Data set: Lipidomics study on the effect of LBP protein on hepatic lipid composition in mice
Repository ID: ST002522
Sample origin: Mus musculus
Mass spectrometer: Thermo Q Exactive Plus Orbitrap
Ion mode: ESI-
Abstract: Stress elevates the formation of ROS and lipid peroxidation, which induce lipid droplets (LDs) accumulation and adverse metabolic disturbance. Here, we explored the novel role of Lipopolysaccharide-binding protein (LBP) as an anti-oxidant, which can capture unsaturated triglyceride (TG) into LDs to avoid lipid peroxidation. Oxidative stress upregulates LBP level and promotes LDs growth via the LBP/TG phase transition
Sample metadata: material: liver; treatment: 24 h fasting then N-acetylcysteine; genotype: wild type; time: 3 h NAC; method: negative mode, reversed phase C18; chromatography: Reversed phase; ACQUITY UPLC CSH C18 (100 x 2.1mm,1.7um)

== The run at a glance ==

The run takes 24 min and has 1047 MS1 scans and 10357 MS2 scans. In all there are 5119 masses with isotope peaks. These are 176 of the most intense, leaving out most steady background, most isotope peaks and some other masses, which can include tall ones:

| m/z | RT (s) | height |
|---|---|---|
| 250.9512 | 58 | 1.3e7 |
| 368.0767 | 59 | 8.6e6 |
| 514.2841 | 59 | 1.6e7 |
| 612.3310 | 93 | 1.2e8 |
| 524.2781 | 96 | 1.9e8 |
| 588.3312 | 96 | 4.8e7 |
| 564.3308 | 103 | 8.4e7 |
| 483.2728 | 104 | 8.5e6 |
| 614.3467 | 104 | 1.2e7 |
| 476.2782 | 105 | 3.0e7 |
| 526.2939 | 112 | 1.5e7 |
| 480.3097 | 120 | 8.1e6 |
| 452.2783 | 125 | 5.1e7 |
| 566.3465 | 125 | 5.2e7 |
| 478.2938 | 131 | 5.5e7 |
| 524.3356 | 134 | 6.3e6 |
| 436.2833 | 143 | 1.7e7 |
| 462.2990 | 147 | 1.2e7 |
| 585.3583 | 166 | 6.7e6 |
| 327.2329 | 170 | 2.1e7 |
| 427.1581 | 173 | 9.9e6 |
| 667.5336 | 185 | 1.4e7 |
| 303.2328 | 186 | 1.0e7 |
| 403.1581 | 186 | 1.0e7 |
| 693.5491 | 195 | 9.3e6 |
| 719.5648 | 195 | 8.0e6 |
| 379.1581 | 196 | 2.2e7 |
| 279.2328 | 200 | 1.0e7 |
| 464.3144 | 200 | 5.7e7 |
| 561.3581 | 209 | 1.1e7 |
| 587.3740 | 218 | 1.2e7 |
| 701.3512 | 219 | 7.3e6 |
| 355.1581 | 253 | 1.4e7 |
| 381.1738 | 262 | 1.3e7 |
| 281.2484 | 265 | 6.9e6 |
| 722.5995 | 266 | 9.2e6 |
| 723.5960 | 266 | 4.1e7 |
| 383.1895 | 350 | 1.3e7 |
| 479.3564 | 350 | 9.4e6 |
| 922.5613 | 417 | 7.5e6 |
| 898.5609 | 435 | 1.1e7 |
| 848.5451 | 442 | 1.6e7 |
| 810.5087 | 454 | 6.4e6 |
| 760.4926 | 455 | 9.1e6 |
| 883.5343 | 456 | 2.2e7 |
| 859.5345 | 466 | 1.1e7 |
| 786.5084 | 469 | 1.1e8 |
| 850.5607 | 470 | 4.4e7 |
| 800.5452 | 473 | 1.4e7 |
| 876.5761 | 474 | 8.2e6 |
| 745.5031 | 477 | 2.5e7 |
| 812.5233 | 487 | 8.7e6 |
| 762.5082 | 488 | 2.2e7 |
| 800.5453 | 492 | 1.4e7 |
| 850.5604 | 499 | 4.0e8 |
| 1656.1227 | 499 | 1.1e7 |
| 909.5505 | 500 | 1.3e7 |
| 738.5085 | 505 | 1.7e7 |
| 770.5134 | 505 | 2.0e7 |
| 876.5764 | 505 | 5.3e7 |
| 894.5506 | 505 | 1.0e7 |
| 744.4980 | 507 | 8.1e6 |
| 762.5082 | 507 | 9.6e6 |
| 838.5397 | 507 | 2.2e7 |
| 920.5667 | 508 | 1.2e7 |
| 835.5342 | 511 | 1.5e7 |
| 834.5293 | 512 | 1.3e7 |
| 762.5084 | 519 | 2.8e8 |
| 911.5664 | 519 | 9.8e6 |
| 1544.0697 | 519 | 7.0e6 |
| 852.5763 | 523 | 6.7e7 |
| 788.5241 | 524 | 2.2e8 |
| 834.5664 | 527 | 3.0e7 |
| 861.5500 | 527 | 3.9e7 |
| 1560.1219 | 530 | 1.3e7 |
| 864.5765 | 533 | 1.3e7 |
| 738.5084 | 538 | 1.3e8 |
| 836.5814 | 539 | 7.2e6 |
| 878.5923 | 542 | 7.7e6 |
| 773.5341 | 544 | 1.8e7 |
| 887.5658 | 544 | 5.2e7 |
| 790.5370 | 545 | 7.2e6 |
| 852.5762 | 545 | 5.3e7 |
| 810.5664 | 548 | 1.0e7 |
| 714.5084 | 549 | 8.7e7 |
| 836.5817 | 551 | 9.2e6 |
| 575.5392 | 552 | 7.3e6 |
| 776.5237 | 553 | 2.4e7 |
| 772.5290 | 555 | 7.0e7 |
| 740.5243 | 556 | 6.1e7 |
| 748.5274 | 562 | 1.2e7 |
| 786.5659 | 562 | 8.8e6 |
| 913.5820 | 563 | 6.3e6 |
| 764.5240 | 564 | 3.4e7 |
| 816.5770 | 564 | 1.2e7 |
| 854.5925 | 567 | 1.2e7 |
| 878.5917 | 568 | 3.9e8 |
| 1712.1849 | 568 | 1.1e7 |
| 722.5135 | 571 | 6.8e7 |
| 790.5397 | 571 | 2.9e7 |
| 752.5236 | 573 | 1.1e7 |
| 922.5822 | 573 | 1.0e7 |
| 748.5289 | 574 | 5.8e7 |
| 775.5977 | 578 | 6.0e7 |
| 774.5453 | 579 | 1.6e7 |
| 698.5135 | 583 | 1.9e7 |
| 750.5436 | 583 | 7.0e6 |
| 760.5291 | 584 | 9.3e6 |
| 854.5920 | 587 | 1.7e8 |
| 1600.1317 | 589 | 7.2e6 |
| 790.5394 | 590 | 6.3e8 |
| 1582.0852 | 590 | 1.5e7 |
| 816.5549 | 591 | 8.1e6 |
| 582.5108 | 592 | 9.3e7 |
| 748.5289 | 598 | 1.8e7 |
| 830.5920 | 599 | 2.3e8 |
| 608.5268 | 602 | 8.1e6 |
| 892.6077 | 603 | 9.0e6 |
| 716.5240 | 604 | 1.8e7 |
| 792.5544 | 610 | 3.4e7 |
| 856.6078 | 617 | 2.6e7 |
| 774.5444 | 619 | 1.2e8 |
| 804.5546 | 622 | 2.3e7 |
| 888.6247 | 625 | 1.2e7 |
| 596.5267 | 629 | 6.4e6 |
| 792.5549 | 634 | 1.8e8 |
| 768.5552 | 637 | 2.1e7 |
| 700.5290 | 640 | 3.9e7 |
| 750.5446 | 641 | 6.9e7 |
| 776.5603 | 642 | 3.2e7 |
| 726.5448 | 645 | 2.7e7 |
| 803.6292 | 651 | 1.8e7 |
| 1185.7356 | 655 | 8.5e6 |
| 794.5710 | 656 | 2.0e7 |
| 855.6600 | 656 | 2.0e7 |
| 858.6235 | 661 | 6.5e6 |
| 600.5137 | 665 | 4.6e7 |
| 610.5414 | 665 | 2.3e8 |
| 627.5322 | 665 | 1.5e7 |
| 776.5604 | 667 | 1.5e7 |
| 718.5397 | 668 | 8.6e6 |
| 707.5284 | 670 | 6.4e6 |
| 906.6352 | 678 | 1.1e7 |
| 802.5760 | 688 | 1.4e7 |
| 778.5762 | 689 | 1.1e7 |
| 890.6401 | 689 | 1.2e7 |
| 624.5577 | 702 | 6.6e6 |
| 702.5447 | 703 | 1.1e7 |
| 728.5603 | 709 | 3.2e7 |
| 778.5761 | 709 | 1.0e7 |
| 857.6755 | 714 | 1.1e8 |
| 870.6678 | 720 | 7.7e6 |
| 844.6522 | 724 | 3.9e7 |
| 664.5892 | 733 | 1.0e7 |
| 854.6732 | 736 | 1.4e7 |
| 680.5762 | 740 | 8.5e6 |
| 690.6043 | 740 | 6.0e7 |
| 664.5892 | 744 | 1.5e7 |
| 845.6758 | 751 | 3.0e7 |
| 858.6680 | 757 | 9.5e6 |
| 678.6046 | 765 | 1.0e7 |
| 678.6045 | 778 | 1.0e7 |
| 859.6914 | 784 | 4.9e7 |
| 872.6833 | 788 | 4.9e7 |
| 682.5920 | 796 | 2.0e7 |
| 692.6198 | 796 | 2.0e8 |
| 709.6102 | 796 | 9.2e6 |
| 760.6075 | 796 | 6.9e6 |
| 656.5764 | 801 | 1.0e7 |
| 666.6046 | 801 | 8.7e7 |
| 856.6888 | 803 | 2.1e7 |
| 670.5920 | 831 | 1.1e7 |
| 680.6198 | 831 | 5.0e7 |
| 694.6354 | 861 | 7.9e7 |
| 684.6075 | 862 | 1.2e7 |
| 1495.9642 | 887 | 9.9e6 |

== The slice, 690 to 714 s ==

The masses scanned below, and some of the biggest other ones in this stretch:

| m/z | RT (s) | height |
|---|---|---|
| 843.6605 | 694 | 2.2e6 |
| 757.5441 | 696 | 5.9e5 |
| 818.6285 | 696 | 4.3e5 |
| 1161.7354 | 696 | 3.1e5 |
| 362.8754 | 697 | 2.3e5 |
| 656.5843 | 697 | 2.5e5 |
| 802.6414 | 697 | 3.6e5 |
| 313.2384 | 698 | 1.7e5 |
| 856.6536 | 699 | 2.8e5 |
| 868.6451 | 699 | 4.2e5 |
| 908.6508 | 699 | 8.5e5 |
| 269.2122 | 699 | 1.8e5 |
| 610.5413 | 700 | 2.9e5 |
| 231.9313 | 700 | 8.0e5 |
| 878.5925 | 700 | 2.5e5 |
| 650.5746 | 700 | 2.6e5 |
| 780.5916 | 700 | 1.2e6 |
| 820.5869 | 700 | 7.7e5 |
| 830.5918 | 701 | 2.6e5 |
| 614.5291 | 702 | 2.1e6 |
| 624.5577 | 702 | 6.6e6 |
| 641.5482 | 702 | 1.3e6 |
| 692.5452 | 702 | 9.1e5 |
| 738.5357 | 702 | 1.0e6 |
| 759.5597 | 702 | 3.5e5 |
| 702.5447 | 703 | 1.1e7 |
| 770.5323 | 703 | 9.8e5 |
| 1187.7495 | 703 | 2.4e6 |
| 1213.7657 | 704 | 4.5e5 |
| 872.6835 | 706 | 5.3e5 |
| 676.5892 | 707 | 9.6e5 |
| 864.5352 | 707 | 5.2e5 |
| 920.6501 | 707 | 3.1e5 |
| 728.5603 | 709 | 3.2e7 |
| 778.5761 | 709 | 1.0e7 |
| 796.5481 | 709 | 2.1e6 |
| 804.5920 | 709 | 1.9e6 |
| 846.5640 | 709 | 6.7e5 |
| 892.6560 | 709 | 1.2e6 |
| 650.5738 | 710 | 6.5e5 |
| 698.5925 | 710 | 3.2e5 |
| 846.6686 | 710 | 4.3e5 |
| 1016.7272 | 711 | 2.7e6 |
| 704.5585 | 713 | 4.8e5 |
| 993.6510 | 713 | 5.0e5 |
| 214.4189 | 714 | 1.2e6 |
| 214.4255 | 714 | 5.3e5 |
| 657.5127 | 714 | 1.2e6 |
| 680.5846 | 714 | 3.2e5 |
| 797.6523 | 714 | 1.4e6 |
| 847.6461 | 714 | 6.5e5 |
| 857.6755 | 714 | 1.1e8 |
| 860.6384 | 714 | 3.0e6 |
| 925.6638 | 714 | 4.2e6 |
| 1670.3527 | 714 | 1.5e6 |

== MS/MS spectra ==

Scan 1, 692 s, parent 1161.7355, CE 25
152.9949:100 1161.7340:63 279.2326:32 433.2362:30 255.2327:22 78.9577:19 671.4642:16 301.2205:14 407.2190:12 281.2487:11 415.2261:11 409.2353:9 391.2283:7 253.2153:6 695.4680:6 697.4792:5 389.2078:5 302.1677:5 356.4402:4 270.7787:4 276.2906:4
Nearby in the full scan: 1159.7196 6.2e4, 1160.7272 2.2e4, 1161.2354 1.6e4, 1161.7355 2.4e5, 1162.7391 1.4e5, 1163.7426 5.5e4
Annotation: Best ion formula, uncertain: C61H111O16P2-. (p = 0.59). Class: Glycerophospholipids.
Peak formulas, by exact mass: 152.9949 C3H6O5P-; 255.2327 C16H31O2-; 279.2326 C18H31O2-; 281.2487 C18H33O2-; 391.2283 C26H31O3-; 407.2190 C19H36O7P-; 409.2353 C19H38O7P-; 415.2261 C21H36O6P-; 433.2362 C21H38O7P-; 671.4642 C37H68O8P-; 697.4792 C39H70O8P-; 1161.7340 C61H111O16P2- (precursor)

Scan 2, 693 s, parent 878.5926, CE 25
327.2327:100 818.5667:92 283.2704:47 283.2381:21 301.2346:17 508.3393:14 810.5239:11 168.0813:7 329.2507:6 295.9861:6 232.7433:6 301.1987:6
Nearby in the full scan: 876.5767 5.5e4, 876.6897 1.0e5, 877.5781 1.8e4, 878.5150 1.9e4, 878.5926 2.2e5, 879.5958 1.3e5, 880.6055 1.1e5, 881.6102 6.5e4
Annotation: The ion is C49H85NO10P-. This scan alone may not settle the call.

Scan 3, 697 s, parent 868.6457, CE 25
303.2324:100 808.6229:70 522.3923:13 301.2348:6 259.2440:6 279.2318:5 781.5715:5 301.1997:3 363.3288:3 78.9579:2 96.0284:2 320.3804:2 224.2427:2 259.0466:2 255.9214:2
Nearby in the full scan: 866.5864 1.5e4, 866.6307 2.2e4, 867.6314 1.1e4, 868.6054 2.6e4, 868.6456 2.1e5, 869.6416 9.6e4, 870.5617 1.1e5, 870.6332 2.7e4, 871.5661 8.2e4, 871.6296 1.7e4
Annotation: The ion is C49H91NO9P-. (p = 0.99).
Peak formulas, by exact mass: 279.2318 C18H31O2-; 303.2324 C20H31O2-; 522.3923 C27H57NO6P-; 808.6229 C47H87NO7P- (C2H4O2 lost)

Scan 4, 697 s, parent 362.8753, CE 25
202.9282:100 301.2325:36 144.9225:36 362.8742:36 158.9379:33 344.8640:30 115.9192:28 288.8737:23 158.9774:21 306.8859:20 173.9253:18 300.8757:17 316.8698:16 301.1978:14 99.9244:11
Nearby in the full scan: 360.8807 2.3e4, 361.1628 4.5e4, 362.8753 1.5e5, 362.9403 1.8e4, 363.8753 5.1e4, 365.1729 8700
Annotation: Reads as inorganic or metal-containing ion. (p = 0.80)

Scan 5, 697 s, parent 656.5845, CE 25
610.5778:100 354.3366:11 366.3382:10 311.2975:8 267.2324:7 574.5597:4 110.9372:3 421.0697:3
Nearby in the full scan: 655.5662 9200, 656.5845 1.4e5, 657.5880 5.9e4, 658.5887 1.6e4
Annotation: The ion is C39H78NO6-. (p = 1.00).
Peak formulas, by exact mass: 267.2324 C17H31O2-; 354.3366 C22H44NO2-; 366.3382 C23H44NO2-; 610.5778 C38H76NO4- (CH2O2 lost)

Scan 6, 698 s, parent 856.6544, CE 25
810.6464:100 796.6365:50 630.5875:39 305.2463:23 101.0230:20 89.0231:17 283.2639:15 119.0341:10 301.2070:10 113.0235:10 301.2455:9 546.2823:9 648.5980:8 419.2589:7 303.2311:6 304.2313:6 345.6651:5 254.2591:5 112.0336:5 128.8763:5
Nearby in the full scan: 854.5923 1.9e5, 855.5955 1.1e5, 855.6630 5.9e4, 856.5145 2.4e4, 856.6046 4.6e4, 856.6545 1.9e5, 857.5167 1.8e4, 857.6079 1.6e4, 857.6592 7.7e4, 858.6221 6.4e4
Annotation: Best ion formula, uncertain: C48H90NO11-.

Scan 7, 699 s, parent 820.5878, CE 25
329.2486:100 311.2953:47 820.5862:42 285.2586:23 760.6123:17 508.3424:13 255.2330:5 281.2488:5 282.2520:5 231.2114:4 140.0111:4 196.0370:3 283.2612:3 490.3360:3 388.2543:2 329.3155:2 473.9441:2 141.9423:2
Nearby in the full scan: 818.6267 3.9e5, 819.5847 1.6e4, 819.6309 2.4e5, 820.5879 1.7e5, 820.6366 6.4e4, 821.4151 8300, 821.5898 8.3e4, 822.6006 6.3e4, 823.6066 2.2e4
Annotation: PE 20:0_22:5, C47H84NO8P, [M-H]-; phosphatidylethanolamine by its class-specific fragments. Chain lengths come from the fragments; sn-positions and double-bond positions are open.
Peak formulas, by exact mass: 255.2330 C16H31O2-; 281.2488 C18H33O2-; 285.2586 C21H33-; 311.2953 C20H39O2-; 329.2486 C22H33O2-; 820.5862 C47H83NO8P- (precursor)

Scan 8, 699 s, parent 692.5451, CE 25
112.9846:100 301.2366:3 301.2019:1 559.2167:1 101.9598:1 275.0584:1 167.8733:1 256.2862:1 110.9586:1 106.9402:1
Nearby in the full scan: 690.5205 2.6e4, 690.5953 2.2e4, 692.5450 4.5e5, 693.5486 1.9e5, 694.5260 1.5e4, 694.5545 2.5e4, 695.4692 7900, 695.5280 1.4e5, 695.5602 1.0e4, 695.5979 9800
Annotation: Best ion formula, uncertain: C39H75NNaO7-. Another ion of the same compound would help confirm this. (p = 0.61).
Peak formulas, by exact mass: 112.9846 C2H2NaO4-

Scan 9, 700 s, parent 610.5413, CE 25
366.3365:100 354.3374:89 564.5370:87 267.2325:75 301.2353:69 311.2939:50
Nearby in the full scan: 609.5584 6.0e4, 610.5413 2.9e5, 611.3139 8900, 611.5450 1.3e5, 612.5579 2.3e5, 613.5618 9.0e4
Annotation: The ion is C37H72NO5-. (p = 0.99).
Peak formulas, by exact mass: 267.2325 C17H31O2-; 354.3374 C22H44NO2-; 366.3365 C23H44NO2-; 564.5370 C36H70NO3- (CH2O2 lost)

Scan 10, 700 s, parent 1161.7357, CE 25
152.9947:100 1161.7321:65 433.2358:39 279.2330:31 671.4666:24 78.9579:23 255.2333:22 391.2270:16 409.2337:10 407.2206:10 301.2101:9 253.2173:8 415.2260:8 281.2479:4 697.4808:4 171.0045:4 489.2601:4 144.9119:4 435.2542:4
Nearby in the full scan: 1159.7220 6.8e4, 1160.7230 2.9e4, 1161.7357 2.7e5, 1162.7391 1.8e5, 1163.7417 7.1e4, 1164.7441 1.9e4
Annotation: Best ion formula, uncertain: C61H111O16P2-. (p = 0.59).
Peak formulas, by exact mass: 152.9947 C3H6O5P-; 253.2173 C16H29O2-; 255.2333 C16H31O2-; 279.2330 C18H31O2-; 281.2479 C18H33O2-; 391.2270 C26H31O3-; 407.2206 C19H36O7P-; 415.2260 C21H36O6P-; 433.2358 C21H38O7P-; 671.4666 C37H68O8P-; 697.4808 C39H70O8P-; 1161.7321 C61H111O16P2- (precursor)

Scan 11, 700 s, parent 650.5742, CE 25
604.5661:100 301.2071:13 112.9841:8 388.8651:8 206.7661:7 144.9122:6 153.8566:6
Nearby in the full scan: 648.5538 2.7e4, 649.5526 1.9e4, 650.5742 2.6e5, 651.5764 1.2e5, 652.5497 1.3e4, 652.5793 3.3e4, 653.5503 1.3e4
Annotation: Best ion formula, uncertain: C40H76NO5-. (p = 0.55).
Peak formulas, by exact mass: 604.5661 C39H74NO3- (CH2O2 lost)

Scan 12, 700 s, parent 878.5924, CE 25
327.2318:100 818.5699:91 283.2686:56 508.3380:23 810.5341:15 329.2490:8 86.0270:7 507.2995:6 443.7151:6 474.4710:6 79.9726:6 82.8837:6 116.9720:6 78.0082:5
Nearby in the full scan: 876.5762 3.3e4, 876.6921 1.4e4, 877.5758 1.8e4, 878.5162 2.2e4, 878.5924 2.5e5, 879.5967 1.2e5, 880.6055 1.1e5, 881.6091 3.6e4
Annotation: Ion C49H85NO10P-, likely [M+HCOO]- of C48H84NO8P; structure open. This scan alone may not settle the call. (p = 0.85).
Peak formulas, by exact mass: 327.2318 C22H31O2-; 329.2490 C22H33O2-; 818.5699 C47H81NO8P- (C2H4O2 lost)

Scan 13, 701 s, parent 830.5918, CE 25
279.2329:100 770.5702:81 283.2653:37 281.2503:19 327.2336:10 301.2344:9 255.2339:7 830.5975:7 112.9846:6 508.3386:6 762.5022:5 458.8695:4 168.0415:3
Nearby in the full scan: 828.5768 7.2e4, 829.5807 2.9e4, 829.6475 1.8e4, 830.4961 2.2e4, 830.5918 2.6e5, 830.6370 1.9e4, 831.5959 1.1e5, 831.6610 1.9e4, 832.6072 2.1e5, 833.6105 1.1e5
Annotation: Fragments are those of a phosphatidylcholine. Mass fits PC 18:0_18:2, C44H84NO8P, as [M+HCOO]-.
Peak formulas, by exact mass: 279.2329 C18H31O2-; 770.5702 C43H81NO8P- (C2H4O2 lost); 830.5975 C45H85NO10P- (precursor)

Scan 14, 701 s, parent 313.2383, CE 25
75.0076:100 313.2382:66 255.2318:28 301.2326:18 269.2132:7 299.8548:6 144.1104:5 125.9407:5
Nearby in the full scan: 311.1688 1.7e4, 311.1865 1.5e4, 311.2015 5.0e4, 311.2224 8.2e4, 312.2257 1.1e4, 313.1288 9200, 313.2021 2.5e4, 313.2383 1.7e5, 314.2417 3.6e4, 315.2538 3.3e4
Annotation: Ion C18H33O4-, likely [M-H]- of C18H34O4; structure open.

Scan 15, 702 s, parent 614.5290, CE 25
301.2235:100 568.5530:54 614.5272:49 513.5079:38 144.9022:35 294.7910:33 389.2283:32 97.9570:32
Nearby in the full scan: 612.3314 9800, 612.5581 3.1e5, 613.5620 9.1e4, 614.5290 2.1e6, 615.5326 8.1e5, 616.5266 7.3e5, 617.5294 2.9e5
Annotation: Reads as inorganic or metal-containing ion. (p = 0.65)

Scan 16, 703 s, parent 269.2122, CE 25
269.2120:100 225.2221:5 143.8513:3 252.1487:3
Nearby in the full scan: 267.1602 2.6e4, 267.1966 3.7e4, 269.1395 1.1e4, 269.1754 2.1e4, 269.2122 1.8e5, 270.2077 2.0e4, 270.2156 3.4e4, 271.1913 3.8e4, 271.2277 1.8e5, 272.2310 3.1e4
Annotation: Best ion formula, uncertain: C16H29O3-.

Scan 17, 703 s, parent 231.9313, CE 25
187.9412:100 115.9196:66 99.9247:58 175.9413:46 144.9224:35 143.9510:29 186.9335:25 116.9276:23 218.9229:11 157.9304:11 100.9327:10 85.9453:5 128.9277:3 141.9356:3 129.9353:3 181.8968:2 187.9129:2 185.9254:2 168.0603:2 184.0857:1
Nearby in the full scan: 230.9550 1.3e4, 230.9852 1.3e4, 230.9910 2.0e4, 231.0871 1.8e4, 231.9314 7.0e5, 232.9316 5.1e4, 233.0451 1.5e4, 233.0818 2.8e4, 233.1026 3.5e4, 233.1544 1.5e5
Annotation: Reads as inorganic or metal-containing ion. (p = 0.80)

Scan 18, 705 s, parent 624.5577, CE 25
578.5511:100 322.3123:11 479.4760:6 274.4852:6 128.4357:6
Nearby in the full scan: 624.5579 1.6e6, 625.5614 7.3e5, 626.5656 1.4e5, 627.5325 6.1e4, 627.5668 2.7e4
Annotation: The ion is C38H74NO5-. (p = 0.99). Class: Sphingolipids.
Peak formulas, by exact mass: 578.5511 C37H72NO3- (CH2O2 lost)

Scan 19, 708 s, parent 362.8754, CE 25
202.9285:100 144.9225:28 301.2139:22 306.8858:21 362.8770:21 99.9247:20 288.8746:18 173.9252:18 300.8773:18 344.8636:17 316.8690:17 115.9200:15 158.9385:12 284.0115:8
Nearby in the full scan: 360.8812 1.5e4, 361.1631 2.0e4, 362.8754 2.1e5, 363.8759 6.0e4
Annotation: Reads as inorganic or metal-containing ion. (p = 0.80)

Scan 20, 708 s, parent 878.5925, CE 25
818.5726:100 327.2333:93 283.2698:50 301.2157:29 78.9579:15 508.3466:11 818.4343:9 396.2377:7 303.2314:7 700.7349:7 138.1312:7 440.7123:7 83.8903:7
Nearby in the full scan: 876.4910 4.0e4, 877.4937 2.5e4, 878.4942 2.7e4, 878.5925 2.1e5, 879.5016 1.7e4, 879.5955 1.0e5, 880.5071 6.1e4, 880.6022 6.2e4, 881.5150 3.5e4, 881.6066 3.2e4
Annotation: The ion is C49H85NO10P-.

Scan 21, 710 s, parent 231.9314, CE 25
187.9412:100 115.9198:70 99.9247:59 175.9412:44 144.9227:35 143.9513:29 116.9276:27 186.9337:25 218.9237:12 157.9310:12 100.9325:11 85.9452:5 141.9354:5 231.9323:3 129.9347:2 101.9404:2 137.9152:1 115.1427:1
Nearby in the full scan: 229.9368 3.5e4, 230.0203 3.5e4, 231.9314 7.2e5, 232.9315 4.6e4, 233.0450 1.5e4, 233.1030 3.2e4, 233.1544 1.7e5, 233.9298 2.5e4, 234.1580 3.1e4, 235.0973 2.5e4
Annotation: Reads as inorganic or metal-containing ion. (p = 0.80)

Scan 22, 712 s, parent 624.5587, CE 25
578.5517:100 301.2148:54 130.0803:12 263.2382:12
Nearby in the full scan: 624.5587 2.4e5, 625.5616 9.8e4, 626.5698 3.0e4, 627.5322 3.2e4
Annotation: The ion is C38H74NO5-. (p = 0.97). Class: Sphingolipids. This scan alone may not settle the call.
Peak formulas, by exact mass: 263.2382 C18H31O-; 578.5517 C37H72NO3- (CH2O2 lost)

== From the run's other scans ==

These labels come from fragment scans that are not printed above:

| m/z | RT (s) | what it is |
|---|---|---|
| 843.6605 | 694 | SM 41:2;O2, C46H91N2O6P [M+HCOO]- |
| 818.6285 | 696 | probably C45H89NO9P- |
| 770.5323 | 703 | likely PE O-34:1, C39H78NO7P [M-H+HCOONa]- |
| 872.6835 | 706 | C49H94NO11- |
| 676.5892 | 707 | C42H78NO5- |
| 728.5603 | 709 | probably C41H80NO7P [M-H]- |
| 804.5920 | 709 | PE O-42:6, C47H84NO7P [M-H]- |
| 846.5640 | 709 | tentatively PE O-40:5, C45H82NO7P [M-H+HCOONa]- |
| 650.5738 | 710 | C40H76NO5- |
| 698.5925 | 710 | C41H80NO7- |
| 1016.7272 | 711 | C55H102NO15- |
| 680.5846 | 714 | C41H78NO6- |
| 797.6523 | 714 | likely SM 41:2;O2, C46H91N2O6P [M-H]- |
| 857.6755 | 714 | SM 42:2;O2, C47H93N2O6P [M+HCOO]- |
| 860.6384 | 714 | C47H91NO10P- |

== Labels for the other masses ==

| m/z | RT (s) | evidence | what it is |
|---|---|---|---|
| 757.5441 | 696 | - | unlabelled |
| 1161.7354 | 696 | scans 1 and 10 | tentatively C61H111O16P2- |
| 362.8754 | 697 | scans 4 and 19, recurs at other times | probably an inorganic or metal-containing ion (perhaps background, or a peak's tail) |
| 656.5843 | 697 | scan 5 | C39H78NO6- |
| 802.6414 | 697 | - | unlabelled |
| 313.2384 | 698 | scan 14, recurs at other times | probably C18H34O4 [M-H]- (perhaps background, or a peak's tail) |
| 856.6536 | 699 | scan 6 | tentatively C48H90NO11- |
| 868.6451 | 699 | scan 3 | C49H91NO9P- |
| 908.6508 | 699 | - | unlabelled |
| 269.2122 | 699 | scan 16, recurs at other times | tentatively C16H29O3- (perhaps background, or a peak's tail) |
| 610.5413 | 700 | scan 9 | C37H72NO5- |
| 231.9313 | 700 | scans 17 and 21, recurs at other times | probably an inorganic or metal-containing ion (perhaps background, or a peak's tail) |
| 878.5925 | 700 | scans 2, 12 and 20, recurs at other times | probably C48H84NO8P [M+HCOO]- (perhaps background, or a peak's tail) |
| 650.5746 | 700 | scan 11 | tentatively C40H76NO5- |
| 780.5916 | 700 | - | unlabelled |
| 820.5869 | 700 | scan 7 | PE 20:0_22:5, C47H84NO8P [M-H]- |
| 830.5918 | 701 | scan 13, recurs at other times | PC 18:0_18:2, C44H84NO8P [M+HCOO]- (perhaps background, or a peak's tail) |
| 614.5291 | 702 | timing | probably [M+Cl]- of the molecule that gives 624.5577 (C37H73NO3) |
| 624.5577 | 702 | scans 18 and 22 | C38H74NO5-, which with 614.5291, 641.5482 and 692.5452 fits [M+HCOO]- of C37H73NO3 |
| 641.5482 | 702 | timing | probably [M+NO3]- of the molecule that gives 624.5577 (C37H73NO3) |
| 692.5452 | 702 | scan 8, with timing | probably [M+HCOO+HCOONa]- of the molecule that gives 624.5577 (C37H73NO3) |
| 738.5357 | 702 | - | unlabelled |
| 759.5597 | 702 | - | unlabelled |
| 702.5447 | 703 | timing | probably [M-H]- of the molecule that gives 770.5323 (likely PE O-34:1) |
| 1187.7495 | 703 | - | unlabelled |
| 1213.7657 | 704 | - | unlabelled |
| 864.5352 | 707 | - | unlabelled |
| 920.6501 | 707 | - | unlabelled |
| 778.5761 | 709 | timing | probably [M-H]- of the molecule that gives 846.5640 (tentatively PE O-40:5) |
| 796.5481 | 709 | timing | probably [M-H+HCOONa]- of the molecule that gives 728.5603 (C41H80NO7P) |
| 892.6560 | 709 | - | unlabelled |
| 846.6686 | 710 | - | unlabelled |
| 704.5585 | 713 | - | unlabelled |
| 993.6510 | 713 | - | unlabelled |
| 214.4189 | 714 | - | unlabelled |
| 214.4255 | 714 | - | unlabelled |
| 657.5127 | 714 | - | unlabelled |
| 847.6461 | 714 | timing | probably [M+Cl]- of the molecule that gives 857.6755 (SM 42:2;O2) |
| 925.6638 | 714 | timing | probably [M+HCOO+HCOONa]- of the molecule that gives 857.6755 (SM 42:2;O2) |
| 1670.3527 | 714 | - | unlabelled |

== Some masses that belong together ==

- At 702 s, 4 masses probably come from one molecule, C37H73NO3: 624.5577 [M+HCOO]-, 614.5291 [M+Cl]-, 641.5482 [M+NO3]- and 692.5452 [M+HCOO+HCOONa]-.
- At 703 s, 2 masses probably come from one molecule, likely PE O-34:1 (C39H78NO7P): 770.5323 [M-H+HCOONa]- and 702.5447 [M-H]-.
- At 709 s, 2 masses probably come from one molecule, tentatively PE O-40:5 (C45H82NO7P): 846.5640 [M-H+HCOONa]- and 778.5761 [M-H]-.
- At 709 s, 2 masses probably come from one molecule, C41H80NO7P: 728.5603 [M-H]- and 796.5481 [M-H+HCOONa]-.
- At 714 s, 3 masses probably come from one molecule, SM 42:2;O2 (C47H93N2O6P): 857.6755 [M+HCOO]-, 847.6461 [M+Cl]- and 925.6638 [M+HCOO+HCOONa]-.